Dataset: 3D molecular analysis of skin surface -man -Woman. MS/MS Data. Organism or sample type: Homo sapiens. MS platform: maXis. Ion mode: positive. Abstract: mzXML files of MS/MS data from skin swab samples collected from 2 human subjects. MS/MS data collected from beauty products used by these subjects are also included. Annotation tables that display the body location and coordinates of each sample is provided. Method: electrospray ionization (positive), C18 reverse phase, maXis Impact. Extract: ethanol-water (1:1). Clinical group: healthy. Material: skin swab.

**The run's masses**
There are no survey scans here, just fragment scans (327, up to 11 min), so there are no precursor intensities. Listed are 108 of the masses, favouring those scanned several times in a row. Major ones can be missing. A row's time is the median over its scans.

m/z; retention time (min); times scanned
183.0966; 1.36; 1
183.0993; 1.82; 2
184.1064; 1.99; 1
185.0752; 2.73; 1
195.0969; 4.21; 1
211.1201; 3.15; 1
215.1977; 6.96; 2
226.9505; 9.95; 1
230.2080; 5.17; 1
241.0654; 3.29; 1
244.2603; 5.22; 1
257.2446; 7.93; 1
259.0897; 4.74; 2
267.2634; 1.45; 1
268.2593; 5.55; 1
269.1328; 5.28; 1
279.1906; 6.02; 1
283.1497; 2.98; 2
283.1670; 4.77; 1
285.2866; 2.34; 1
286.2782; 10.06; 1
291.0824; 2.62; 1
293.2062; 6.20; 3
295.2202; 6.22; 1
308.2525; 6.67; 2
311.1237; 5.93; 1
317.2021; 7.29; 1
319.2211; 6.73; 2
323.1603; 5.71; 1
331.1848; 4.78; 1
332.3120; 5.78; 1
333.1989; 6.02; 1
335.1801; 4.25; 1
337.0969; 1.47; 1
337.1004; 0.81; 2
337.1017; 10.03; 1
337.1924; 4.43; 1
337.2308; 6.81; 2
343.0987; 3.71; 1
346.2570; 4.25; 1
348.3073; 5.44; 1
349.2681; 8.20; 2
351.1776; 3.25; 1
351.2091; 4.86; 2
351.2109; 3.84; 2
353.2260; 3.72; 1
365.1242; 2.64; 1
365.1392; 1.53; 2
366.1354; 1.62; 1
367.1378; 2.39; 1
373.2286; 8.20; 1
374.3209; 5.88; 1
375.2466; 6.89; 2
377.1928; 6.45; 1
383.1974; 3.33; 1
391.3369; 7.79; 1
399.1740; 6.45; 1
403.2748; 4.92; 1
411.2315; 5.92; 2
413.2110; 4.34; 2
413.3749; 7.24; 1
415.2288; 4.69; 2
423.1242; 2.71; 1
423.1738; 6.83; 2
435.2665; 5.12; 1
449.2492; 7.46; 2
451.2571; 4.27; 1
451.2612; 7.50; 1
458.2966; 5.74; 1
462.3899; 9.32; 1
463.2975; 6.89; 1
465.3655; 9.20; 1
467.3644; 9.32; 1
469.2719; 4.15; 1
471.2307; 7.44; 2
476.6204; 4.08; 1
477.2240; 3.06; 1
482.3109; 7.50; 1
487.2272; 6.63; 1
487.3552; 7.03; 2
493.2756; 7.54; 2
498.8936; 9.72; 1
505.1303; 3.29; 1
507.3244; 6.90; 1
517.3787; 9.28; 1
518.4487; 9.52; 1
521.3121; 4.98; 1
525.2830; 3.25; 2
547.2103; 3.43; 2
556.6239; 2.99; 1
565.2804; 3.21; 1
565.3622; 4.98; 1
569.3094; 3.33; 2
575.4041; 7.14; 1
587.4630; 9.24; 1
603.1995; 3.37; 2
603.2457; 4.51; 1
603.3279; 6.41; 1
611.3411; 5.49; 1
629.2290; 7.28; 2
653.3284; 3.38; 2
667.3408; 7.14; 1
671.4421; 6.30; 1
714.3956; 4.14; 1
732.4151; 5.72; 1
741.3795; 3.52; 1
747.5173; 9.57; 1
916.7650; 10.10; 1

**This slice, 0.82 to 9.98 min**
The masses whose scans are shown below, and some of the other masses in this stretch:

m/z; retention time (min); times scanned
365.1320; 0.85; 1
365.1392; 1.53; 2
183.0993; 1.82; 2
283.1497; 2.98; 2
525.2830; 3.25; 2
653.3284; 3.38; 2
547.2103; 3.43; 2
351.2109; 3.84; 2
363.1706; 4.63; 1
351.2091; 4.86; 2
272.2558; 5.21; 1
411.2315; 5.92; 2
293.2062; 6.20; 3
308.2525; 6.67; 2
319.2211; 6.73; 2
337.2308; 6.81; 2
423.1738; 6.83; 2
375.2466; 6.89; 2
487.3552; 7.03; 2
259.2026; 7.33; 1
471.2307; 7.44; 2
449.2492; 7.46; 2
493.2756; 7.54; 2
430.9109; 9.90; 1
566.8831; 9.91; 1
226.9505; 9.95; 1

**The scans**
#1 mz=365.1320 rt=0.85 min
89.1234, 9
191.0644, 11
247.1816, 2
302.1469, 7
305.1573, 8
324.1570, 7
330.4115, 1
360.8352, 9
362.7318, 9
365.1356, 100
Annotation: The ion is C20H22NaO5+. This ion alone may not settle the call.

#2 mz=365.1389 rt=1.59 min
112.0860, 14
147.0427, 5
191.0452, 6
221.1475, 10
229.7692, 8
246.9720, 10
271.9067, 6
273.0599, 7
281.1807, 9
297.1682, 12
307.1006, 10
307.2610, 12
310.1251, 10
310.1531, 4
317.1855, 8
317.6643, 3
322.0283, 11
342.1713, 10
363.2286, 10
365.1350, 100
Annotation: Tentative composition C20H22NaO5+. This ion alone may not settle the call.

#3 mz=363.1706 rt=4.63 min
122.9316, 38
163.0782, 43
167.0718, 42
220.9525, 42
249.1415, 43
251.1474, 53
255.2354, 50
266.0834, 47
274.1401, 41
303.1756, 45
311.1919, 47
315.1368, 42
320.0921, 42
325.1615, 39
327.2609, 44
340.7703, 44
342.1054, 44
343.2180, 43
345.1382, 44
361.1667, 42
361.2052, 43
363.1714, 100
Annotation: Tentative composition C22H23N2O3+. Much of the strong signal is not assigned to this ion.

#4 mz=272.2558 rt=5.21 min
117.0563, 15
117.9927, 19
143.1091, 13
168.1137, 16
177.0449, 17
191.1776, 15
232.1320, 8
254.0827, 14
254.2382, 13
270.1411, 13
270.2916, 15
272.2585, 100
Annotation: Tentative composition C16H34NO2+. A better scan would help confirm this.

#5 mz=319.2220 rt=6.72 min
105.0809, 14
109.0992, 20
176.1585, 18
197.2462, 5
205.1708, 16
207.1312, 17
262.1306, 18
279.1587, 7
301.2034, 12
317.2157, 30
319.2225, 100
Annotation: Tentative composition C18H32NaO3+. This ion alone may not settle the call.

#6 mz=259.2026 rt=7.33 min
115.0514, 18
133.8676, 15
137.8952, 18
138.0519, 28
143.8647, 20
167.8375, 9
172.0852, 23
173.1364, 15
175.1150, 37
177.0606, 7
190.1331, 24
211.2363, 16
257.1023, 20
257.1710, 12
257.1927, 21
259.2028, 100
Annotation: Tentative composition C16H28NaO+. This ion alone may not settle the call.

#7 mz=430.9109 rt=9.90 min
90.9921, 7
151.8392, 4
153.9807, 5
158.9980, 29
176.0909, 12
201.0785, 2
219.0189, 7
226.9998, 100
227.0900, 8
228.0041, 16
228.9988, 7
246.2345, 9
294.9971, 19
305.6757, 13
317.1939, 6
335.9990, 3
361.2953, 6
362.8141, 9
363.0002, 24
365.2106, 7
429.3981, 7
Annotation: Reads as salt cluster ion. A better scan would help confirm this. (p = 0.62)

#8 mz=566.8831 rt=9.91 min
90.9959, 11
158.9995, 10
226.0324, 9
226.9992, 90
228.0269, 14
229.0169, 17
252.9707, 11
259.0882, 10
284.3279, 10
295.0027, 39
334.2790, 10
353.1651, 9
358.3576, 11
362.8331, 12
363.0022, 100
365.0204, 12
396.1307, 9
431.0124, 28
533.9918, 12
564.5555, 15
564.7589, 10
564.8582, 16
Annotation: Reads as inorganic or metal-containing ion. A better scan would help confirm this. (p = 0.63)

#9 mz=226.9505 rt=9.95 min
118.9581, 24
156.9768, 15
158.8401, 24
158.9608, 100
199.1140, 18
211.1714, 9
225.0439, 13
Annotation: Reads as salt cluster ion. (p = 0.65)

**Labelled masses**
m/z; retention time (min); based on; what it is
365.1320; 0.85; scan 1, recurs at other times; probably C20H22NaO5+ (perhaps background, or a peak's tail)
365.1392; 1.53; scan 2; tentatively C20H22NaO5+
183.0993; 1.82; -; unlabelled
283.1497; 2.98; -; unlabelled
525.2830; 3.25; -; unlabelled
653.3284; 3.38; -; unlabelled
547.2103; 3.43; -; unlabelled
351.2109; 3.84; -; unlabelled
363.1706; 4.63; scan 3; tentatively C22H23N2O3+ (the spectrum may be mixed)
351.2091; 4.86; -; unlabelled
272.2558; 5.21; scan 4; tentatively C16H34NO2+
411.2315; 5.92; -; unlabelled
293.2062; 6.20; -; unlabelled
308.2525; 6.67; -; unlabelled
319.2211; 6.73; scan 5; tentatively C18H32NaO3+
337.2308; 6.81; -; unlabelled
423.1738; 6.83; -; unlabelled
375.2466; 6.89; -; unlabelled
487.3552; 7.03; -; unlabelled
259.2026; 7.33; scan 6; tentatively C16H28NaO+
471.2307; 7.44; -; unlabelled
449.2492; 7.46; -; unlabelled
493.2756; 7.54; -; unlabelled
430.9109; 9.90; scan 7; probably a salt cluster ion
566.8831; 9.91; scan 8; probably an inorganic or metal-containing ion
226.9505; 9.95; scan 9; probably a salt cluster ion